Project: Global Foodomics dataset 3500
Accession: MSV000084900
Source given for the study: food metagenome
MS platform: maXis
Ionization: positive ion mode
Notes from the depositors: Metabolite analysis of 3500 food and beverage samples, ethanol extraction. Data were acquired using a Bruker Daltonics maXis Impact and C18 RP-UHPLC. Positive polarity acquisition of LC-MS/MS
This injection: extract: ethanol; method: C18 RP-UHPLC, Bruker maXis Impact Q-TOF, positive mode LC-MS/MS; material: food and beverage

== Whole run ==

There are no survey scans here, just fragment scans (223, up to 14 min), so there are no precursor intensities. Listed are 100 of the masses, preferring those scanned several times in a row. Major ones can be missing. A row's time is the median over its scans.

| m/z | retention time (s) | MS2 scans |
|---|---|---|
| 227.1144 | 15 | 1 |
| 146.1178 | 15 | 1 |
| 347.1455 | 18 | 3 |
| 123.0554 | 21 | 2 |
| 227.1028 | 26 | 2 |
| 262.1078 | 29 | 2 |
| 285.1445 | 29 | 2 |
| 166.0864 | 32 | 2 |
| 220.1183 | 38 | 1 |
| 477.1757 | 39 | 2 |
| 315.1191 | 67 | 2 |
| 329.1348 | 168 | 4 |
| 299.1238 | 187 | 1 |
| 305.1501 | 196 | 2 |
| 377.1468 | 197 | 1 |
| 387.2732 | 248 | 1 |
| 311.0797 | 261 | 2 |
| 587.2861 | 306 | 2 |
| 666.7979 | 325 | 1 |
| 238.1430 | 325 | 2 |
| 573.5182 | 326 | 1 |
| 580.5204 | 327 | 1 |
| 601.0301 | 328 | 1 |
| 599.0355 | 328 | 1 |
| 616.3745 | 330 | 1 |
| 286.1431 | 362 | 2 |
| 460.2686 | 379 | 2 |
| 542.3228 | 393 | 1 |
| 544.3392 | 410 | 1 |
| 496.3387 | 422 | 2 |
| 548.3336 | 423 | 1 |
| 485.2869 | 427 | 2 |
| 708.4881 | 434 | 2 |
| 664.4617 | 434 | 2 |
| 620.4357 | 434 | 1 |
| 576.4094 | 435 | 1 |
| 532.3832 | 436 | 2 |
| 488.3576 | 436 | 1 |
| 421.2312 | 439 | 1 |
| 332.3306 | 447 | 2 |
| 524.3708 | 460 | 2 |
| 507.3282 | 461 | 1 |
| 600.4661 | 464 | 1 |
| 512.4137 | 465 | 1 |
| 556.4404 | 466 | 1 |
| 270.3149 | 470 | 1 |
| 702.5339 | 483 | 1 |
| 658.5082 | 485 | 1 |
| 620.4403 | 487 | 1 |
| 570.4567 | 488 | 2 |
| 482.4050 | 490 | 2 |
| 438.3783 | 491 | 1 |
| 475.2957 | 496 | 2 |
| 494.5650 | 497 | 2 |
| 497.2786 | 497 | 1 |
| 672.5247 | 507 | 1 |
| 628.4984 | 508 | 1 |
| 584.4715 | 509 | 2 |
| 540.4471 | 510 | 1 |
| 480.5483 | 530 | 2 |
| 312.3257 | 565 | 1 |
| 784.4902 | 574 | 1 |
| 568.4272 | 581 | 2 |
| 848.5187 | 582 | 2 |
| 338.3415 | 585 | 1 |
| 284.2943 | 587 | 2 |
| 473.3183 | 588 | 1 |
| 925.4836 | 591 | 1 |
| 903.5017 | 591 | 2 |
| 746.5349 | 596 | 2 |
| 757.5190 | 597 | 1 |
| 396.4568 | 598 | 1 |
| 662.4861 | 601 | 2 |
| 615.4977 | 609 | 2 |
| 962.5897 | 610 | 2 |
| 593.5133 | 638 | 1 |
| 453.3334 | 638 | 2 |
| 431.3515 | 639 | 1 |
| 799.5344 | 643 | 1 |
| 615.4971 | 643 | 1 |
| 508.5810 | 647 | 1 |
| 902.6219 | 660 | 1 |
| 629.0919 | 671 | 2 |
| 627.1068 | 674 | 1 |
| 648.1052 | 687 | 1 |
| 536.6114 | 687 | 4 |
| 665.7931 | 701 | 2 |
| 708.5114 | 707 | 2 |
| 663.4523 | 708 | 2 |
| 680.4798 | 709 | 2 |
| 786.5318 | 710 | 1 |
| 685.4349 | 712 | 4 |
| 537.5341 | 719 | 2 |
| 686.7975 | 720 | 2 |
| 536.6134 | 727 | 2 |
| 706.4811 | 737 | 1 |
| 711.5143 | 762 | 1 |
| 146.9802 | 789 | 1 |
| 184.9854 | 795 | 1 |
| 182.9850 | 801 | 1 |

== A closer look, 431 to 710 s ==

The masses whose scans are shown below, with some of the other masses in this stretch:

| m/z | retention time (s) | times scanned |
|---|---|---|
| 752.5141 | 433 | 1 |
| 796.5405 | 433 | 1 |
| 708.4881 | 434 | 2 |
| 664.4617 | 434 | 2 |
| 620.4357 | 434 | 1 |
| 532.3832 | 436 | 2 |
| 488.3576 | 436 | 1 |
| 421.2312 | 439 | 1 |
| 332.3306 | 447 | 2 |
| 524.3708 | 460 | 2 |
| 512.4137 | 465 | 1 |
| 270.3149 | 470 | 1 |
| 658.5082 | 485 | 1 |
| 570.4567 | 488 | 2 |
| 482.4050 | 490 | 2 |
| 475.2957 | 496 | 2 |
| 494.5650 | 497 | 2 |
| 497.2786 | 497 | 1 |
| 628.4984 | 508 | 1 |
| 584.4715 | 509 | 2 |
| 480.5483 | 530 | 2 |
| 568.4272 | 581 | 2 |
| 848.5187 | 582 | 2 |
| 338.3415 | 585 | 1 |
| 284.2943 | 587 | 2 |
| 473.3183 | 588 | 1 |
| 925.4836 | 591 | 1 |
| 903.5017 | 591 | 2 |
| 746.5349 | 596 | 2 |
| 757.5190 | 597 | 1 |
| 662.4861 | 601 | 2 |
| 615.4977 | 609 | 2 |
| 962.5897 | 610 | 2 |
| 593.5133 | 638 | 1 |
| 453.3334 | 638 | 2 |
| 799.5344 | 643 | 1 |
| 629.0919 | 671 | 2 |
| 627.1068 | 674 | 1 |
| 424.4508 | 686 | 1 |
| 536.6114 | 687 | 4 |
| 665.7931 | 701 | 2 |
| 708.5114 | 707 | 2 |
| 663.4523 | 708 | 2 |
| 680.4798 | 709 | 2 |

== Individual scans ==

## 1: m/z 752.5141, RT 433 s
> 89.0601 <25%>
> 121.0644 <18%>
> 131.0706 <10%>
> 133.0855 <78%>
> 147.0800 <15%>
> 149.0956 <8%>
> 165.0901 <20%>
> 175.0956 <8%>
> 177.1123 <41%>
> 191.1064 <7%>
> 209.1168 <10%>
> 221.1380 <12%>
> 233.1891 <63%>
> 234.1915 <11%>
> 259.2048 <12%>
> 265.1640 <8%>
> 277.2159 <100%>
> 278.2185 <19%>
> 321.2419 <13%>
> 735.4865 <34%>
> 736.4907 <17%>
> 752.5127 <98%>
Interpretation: Ion C38H74NO13+, likely [M+NH4]+ of C38H70O13; structure open.
Fragment ions:
89.0601 C4H9O2+
121.0644 C8H9O+
131.0706 C6H11O3+
133.0855 C6H13O3+
147.0800 C10H11O+
149.0956 C10H13O+
165.0901 C10H13O2+
175.0956 C8H15O4+
177.1123 C8H17O4+
191.1064 C12H15O2+
209.1168 C12H17O3+
221.1380 C10H21O5+
233.1891 C16H25O+
259.2048 C18H27O+
265.1640 C12H25O6+
277.2159 C18H29O2+
321.2419 C20H33O3+
735.4865 C38H71O13+ (loss of NH3)
752.5127 precursor
Chance of each structure for C38H70O13 [M+NH4]+:
CC(C)(C)CC(C)(C)c1ccc(OCCOCCOCCOCCOCCOCCOCCOCCOCCOCCOCCOCCO)cc1, p=0.48
CCCCCCCCc1ccc(OCCOCCOCCOCCOCCOCCOCCOCCOCCOCCOCCOCCO)cc1, p=0.12
not listed, p=0.40

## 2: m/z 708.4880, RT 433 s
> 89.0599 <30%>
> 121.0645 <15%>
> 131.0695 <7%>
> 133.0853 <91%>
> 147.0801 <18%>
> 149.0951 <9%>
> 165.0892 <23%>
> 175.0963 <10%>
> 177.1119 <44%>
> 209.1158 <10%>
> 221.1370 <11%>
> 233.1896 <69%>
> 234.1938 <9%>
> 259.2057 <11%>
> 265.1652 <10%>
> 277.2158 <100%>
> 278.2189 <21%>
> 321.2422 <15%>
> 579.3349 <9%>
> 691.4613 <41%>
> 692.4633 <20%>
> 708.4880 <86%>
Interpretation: Ion C36H70NO12+, likely [M+NH4]+ of C36H66O12; structure open.
Fragment ions:
89.0599 C4H9O2+
121.0645 C8H9O+
131.0695 C6H11O3+
133.0853 C6H13O3+
147.0801 C10H11O+
149.0951 C10H13O+
175.0963 C8H15O4+
177.1119 C8H17O4+
209.1158 C12H17O3+
221.1370 C10H21O5+
233.1896 C16H25O+
259.2057 C18H27O+
265.1652 C12H25O6+
277.2158 C18H29O2+
321.2422 C20H33O3+
579.3349 C28H51O12+
691.4613 C36H67O12+ (loss of NH3)
708.4880 precursor
Chance of each structure for C36H66O12 [M+NH4]+:
Octoxynol-11, CC(C)(C)CC(C)(C)c1ccc(OCCOCCOCCOCCOCCOCCOCCOCCOCCOCCOCCO)cc1, p=0.44
CCCCCCCCc1ccc(OCCOCCOCCOCCOCCOCCOCCOCCOCCOCCOCCO)cc1, p=0.20
not listed, p=0.36

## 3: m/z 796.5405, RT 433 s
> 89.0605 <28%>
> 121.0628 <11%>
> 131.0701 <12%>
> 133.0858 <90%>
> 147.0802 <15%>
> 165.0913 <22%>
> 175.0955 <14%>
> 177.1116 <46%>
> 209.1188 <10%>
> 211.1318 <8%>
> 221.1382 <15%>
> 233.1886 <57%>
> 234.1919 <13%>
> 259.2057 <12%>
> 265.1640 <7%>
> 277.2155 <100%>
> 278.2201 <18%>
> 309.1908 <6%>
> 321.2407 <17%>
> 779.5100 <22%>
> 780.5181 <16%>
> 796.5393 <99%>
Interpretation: Ion C40H78NO14+, likely [M+NH4]+ of C40H74O14; structure open.
Fragment ions:
89.0605 C4H9O2+
131.0701 C6H11O3+
133.0858 C6H13O3+
147.0802 C10H11O+
165.0913 C10H13O2+
175.0955 C8H15O4+
177.1116 C8H17O4+
209.1188 C12H17O3+
211.1318 C12H19O3+
221.1382 C10H21O5+
233.1886 C16H25O+
259.2057 C18H27O+
265.1640 C12H25O6+
277.2155 C18H29O2+
309.1908 C14H29O7+
321.2407 C20H33O3+
779.5100 C40H75O14+ (loss of NH3)
796.5393 precursor
Chance of each structure for C40H74O14 [M+NH4]+:
Triton X-100.13, CC(C)(C)CC(C)(C)c1ccc(OCCOCCOCCOCCOCCOCCOCCOCCOCCOCCOCCOCCOCCO)cc1, p=0.46
CCCCCCCCc1ccc(OCCOCCOCCOCCOCCOCCOCCOCCOCCOCCOCCOCCOCCO)cc1, p=0.13
not listed, p=0.41

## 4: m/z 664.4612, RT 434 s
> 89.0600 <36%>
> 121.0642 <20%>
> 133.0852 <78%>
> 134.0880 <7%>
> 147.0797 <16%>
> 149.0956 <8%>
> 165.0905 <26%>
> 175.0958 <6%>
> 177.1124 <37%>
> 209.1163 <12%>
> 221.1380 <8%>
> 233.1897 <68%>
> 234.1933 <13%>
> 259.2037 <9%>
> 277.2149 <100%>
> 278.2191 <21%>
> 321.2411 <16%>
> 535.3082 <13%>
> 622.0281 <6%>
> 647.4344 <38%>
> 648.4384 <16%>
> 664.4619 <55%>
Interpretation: Ion C34H66NO11+, likely [M+NH4]+ of C34H62O11; structure open.
Fragment ions:
89.0600 C4H9O2+
121.0642 C8H9O+
133.0852 C6H13O3+
147.0797 C10H11O+
149.0956 C10H13O+
165.0905 C10H13O2+
175.0958 C8H15O4+
177.1124 C8H17O4+
209.1163 C12H17O3+
221.1380 C10H21O5+
233.1897 C16H25O+
277.2149 C18H29O2+
321.2411 C20H33O3+
535.3082 C26H47O11+
647.4344 C34H63O11+ (loss of NH3)
664.4619 precursor
Chance of each structure for C34H62O11 [M+NH4]+:
Oxtoxynol-10, CC(C)(C)CC(C)(C)c1ccc(OCCOCCOCCOCCOCCOCCOCCOCCOCCOCCO)cc1, p=0.47
CCCCCCCCc1ccc(OCCOCCOCCOCCOCCOCCOCCOCCOCCOCCO)cc1, p=0.09
CCCCCC(C)(C)c1ccc(OCCOCCOCCOCCOCCOCCOCCOCCOCCOCCO)cc1, p=0.03
not listed, p=0.41

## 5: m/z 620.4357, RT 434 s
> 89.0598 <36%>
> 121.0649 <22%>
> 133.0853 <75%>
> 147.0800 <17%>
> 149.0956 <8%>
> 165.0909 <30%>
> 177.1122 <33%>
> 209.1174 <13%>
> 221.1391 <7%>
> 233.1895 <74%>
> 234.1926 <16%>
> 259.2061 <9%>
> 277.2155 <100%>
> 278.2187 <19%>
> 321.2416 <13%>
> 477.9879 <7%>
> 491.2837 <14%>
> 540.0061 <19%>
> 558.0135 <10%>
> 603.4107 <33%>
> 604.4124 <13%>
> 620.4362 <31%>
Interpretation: Ion C32H62NO10+, likely [M+NH4]+ of C32H58O10; structure open. Likely class: Benzene and substituted derivatives.
Fragment ions:
89.0598 C4H9O2+
121.0649 C8H9O+
133.0853 C6H13O3+
147.0800 C10H11O+
149.0956 C10H13O+
165.0909 C10H13O2+
177.1122 C8H17O4+
209.1174 C12H17O3+
221.1391 C10H21O5+
233.1895 C16H25O+
259.2061 C18H27O+
277.2155 C18H29O2+
321.2416 C20H33O3+
491.2837 C24H43O10+
603.4107 C32H59O10+ (loss of NH3)
620.4362 precursor
Chance of each structure for C32H58O10 [M+NH4]+:
Igepal CA, CC(C)(C)CC(C)(C)c1ccc(OCCOCCOCCOCCOCCOCCOCCOCCOCCO)cc1, p=0.44
CCCCCCCCc1ccc(OCCOCCOCCOCCOCCOCCOCCOCCOCCO)cc1, p=0.14
not listed, p=0.42

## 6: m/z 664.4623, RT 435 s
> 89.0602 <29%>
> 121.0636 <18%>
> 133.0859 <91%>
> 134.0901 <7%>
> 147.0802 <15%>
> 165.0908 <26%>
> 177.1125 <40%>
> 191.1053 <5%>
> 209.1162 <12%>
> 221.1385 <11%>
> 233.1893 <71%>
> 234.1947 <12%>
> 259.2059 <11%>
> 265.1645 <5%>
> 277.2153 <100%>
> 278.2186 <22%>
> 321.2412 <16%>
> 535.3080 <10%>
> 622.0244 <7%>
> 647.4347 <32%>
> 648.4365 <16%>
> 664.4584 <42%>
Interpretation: Ion C34H66NO11+, likely [M+NH4]+ of C34H62O11; structure open.
Fragment ions:
89.0602 C4H9O2+
121.0636 C8H9O+
133.0859 C6H13O3+
147.0802 C10H11O+
165.0908 C10H13O2+
177.1125 C8H17O4+
191.1053 C12H15O2+
209.1162 C12H17O3+
221.1385 C10H21O5+
233.1893 C16H25O+
259.2059 C18H27O+
265.1645 C12H25O6+
277.2153 C18H29O2+
321.2412 C20H33O3+
535.3080 C26H47O11+
647.4347 C34H63O11+ (loss of NH3)
664.4584 precursor
Chance of each structure for C34H62O11 [M+NH4]+:
Oxtoxynol-10, CC(C)(C)CC(C)(C)c1ccc(OCCOCCOCCOCCOCCOCCOCCOCCOCCOCCO)cc1, p=0.47
CCCCCCCCc1ccc(OCCOCCOCCOCCOCCOCCOCCOCCOCCOCCO)cc1, p=0.09
CCCCCC(C)(C)c1ccc(OCCOCCOCCOCCOCCOCCOCCOCCOCCOCCO)cc1, p=0.03
not listed, p=0.41

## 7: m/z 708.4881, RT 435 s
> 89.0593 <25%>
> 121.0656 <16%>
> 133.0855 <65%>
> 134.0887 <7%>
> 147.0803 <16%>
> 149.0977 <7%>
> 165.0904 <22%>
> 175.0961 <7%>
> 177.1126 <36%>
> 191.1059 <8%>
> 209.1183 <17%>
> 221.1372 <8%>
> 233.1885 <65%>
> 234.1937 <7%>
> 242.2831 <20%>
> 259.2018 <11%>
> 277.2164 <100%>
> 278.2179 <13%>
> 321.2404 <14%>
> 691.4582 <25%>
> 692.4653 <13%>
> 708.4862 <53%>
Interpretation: The ion is C36H70NO12+.
Fragment ions:
89.0593 C4H9O2+
121.0656 C8H9O+
133.0855 C6H13O3+
147.0803 C10H11O+
165.0904 C10H13O2+
175.0961 C8H15O4+
177.1126 C8H17O4+
191.1059 C12H15O2+
209.1183 C12H17O3+
221.1372 C10H21O5+
233.1885 C16H25O+
242.2831 C16H36N+
277.2164 C18H29O2+
321.2404 C20H33O3+
691.4582 C36H67O12+ (loss of NH3)
708.4862 precursor

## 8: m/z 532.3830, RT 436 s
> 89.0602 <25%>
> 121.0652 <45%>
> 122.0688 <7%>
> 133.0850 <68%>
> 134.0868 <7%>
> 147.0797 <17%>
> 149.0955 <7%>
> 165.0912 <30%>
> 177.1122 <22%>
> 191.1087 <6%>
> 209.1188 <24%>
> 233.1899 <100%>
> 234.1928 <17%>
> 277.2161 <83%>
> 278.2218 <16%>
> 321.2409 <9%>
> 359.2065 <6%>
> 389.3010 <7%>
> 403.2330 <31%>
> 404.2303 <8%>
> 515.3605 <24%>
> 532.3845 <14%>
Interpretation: The ion is C28H54NO8+. Likely class: Benzene and substituted derivatives.
Fragment ions:
121.0652 C8H9O+
147.0797 C10H11O+
149.0955 C10H13O+
165.0912 C10H13O2+
209.1188 C15H15N+•
233.1899 C16H25O+
277.2161 C18H29O2+
359.2065 C18H31O7+
403.2330 C20H35O8+
404.2303 C19H34NO8+
515.3605 C28H51O8+ (loss of NH3)
532.3845 precursor

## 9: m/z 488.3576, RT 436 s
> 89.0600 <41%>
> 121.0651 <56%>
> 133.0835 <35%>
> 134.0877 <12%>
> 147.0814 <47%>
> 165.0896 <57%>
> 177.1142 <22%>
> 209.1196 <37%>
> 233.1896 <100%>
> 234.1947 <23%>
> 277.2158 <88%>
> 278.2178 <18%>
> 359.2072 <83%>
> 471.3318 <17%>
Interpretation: The ion is C26H50NO7+.
Fragment ions:
121.0651 C8H9O+
147.0814 C10H11O+
209.1196 C15H15N+•
233.1896 C16H25O+
359.2072 C18H31O7+
471.3318 C26H47O7+ (loss of NH3)

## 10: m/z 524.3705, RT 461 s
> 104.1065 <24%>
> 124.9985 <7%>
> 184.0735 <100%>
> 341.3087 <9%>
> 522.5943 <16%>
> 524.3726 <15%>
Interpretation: [M+H]+ of LPC 18:0, C26H54NO7P (rule-based lipid annotation). The spectrum gives chain length, not branching or attachment site.
Fragment ions:
104.1065 C5H14NO+
184.0735 C5H15NO4P+
524.3726 precursor

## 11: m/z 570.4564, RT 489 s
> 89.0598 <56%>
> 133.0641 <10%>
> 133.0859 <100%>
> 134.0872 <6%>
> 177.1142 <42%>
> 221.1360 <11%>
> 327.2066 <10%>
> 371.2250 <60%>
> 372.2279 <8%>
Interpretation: The ion is C29H64NO9+.
Fragment ions:
89.0598 C4H9O2+
133.0641 C9H9O+
133.0859 C6H13O3+
177.1142 C11H15NO+•
371.2250 C16H35O9+

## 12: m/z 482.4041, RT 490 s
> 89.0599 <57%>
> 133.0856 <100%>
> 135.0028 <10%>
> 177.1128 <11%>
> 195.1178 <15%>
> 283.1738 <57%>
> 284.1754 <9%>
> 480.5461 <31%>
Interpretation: Ion C25H56NO7+, likely [M+NH4]+ of C25H52O7; structure open. Likely class: Organooxygen compounds.
Fragment ions:
283.1738 C12H27O7+
Chance of each structure for C25H52O7 [M+NH4]+:
CCCCCCCCCCCCCOCCOCCOCCOCCOCCOCCO, p=0.28
CCCCCCCCCCCC(C)OCCOCCOCCOCCOCCOCCO (in silico), p=0.06
not listed, p=0.66

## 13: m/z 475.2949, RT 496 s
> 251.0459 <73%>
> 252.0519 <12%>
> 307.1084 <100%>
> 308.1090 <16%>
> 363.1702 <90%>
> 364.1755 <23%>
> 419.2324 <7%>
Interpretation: Ion C28H44O4P+, likely [M+H]+ of C28H43O4P; structure open. Likely class: Organic phosphoric acids and derivatives.
Fragment ions:
251.0459 C12H12O4P+
307.1084 C16H20O4P+
363.1702 C20H28O4P+
419.2324 C24H36O4P+ (loss of C4H8)

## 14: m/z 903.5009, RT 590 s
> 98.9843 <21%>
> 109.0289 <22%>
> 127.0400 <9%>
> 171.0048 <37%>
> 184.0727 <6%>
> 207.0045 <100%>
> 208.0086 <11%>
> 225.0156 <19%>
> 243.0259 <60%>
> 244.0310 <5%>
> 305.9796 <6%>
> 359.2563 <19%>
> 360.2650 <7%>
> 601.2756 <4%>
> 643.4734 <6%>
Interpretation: Probably PI 40:10, C49H75O13P, as [M+H]+. This scan alone may not settle the call.
Fragment ions:
98.9843 H4O4P+
109.0289 C6H5O2+
127.0400 C6H7O3+
171.0048 C3H8O6P+
207.0045 C6H8O6P+
225.0156 C6H10O7P+
243.0259 C6H12O8P+
359.2563 C23H35O3+
601.2756 C29H46O11P+

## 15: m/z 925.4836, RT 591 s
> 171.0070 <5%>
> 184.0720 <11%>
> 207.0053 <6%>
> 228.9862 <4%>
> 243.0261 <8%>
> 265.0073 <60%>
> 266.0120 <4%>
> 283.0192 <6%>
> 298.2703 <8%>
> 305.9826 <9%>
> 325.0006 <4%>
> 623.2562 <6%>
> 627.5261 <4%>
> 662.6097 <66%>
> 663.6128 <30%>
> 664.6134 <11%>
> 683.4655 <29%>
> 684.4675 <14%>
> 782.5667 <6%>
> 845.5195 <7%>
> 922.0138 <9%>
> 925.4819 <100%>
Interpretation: Elutes with scan 14, and the two masses fit one molecule, C49H75O13P, as [M+H]+ there and [M+Na]+ here. The ion is then C49H75NaO13P+.

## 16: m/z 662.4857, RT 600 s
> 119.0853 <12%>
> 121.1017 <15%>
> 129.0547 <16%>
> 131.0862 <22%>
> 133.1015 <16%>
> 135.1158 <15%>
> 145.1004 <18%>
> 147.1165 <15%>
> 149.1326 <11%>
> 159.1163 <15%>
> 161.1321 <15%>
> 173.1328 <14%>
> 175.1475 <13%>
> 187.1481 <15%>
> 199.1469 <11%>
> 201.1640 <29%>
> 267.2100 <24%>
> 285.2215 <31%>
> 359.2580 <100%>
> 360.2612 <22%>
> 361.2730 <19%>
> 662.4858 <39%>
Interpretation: By mass alone: 173.1328 C13H17+, 161.1321 C12H17+, 159.1163 C12H15+, 149.1326 C11H17+, 147.1165 C11H15+, 133.1015 C10H13+, 131.0862 C10H11+, 121.1017 C9H13+, 119.0853 C9H11+. Tentative formulas, best first: C35H68NO10+ 0.27.

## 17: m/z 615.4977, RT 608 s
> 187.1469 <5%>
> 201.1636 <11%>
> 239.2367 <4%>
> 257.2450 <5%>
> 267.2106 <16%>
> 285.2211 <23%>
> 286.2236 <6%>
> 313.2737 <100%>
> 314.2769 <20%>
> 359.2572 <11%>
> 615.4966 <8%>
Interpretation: Ion C39H67O5+, likely [M+H]+ of C39H66O5; structure open. Likely class: Glycerolipids.
Fragment ions:
187.1469 C14H19+
201.1636 C15H21+
239.2367 C16H31O+
267.2106 C20H27+
285.2211 C20H29O+
313.2737 C19H37O3+
359.2572 C23H35O3+
615.4966 precursor

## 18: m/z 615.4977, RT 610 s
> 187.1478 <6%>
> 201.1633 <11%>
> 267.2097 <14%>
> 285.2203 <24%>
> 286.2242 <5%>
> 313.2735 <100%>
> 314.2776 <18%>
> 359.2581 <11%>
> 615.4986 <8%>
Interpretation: Ion C39H67O5+, likely [M+H]+ of C39H66O5; structure open. Likely class: Glycerolipids.
Fragment ions:
187.1478 C14H19+
201.1633 C15H21+
267.2097 C20H27+
285.2203 C20H29O+
313.2735 C19H37O3+
359.2581 C23H35O3+
615.4986 precursor

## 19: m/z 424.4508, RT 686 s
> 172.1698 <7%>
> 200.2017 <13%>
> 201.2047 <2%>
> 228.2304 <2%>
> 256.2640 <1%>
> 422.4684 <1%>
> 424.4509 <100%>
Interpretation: Ion C28H58NO+, likely [M+H]+ of C28H57NO; structure open. Likely class: Fatty Acyls.
Fragment ions:
172.1698 C10H22NO+
200.2017 C12H26NO+
256.2640 C16H34NO+
424.4509 precursor
Chance of each structure for C28H57NO [M+H]+:
N-hexadecyldodecanamide, CCCCCCCCCCCCCCCCNC(=O)CCCCCCCCCCC, p=0.46
N-dodecylhexadecanamide, CCCCCCCCCCCCCCCC(=O)NCCCCCCCCCCCC, p=0.14
N-octadecyldecanamide, CCCCCCCCCCCCCCCCCCNC(=O)CCCCCCCCC, p=0.07
N-octylicosanamide, CCCCCCCCCCCCCCCCCCCC(=O)NCCCCCCCC, p=0.04
N-tetradecyltetradecanamide, CCCCCCCCCCCCCCNC(=O)CCCCCCCCCCCCC, p=0.03
not listed, p=0.26

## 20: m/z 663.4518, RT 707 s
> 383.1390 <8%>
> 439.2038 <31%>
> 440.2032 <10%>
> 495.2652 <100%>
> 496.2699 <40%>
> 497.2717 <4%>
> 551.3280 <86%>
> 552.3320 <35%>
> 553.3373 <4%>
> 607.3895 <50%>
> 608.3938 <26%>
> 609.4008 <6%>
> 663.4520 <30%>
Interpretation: C42H63O4P, seen as [M+H]+. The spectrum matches Tris(2,4-di-tert-butylphenyl)phosphate, CC(C)(C)c1ccc(OP(=O)(Oc2ccc(C(C)(C)C)cc2C(C)(C)C)Oc2ccc(C(C)(C)C)cc2C(C)(C)C)c(C(C)(C)C)c1 (MSI level 2).
Fragment ions:
383.1390 C22H24O4P+
439.2038 C26H32O4P+
495.2652 C30H40O4P+
551.3280 C34H48O4P+
607.3895 C38H56O4P+ (loss of C4H8)
663.4520 precursor

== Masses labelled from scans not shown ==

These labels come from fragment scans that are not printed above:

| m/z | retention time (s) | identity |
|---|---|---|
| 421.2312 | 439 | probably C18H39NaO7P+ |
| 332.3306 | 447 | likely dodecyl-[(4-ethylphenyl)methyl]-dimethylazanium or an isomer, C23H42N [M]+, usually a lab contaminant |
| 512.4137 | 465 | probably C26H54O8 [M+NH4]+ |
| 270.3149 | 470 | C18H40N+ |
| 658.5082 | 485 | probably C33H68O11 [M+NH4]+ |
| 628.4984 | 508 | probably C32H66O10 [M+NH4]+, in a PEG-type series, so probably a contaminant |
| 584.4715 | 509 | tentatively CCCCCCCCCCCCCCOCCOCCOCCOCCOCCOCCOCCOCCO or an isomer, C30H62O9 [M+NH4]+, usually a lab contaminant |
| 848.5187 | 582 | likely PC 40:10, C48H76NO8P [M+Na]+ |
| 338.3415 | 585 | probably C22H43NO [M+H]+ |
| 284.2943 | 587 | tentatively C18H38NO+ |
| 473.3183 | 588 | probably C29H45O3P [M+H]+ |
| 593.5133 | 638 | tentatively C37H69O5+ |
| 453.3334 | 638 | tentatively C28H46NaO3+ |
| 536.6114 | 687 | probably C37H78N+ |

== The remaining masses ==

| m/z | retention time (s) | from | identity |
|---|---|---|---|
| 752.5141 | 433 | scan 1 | probably C38H70O13 [M+NH4]+, in a PEG-type series, so probably a contaminant |
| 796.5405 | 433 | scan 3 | probably C40H74O14 [M+NH4]+, in a PEG-type series, so probably a contaminant |
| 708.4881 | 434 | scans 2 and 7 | probably C36H66O12 [M+NH4]+, in a PEG-type series, so probably a contaminant |
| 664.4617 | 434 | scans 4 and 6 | probably C34H62O11 [M+NH4]+, in a PEG-type series, so probably a contaminant |
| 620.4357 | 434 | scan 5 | probably C32H58O10 [M+NH4]+, in a PEG-type series, so probably a contaminant |
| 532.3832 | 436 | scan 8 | C28H54NO8+, in a PEG-type series, so probably a contaminant |
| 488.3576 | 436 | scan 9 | C26H50NO7+, in a PEG-type series, so probably a contaminant |
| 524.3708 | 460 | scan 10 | LPC 18:0, C26H54NO7P [M+H]+ |
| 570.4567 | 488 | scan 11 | C29H64NO9+ |
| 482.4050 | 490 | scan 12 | probably C25H52O7 [M+NH4]+ |
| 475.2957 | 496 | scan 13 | probably C28H43O4P [M+H]+ |
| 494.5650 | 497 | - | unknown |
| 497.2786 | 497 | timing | probably [M+Na]+ of the molecule that gives 475.2957 (C28H43O4P) |
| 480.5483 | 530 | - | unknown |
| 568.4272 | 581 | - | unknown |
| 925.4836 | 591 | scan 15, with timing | probably [M+Na]+ of the molecule that gives 903.5017 (likely PI 40:10) |
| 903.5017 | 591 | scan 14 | likely PI 40:10, C49H75O13P [M+H]+ |
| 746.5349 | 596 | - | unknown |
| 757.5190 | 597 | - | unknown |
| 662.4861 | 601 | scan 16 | unknown |
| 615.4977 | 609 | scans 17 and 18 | probably C39H66O5 [M+H]+ |
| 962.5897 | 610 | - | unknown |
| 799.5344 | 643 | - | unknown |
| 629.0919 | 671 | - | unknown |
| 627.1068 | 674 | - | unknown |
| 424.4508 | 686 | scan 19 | probably C28H57NO [M+H]+ |
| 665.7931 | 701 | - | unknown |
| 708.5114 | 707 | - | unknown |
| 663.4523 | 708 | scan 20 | putatively Tris(2,4-di-tert-butylphenyl)phosphate, C42H63O4P [M+H]+, usually a lab contaminant |
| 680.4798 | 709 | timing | probably [M+NH4]+ of the molecule that gives 663.4523 (putatively Tris(2,4-di-tert-butylphenyl)phosphate), usually a lab contaminant |

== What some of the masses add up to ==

- At 496 s, 2 masses probably come from one molecule, C28H43O4P: 475.2957 [M+H]+ and 497.2786 [M+Na]+.
- At 591 s, 2 masses probably come from one molecule, likely PI 40:10 (C49H75O13P): 903.5017 [M+H]+ and 925.4836 [M+Na]+.
- At 708 s, 2 masses probably come from one molecule, putatively Tris(2,4-di-tert-butylphenyl)phosphate (C42H63O4P), usually a lab contaminant: 663.4523 [M+H]+ and 680.4798 [M+NH4]+.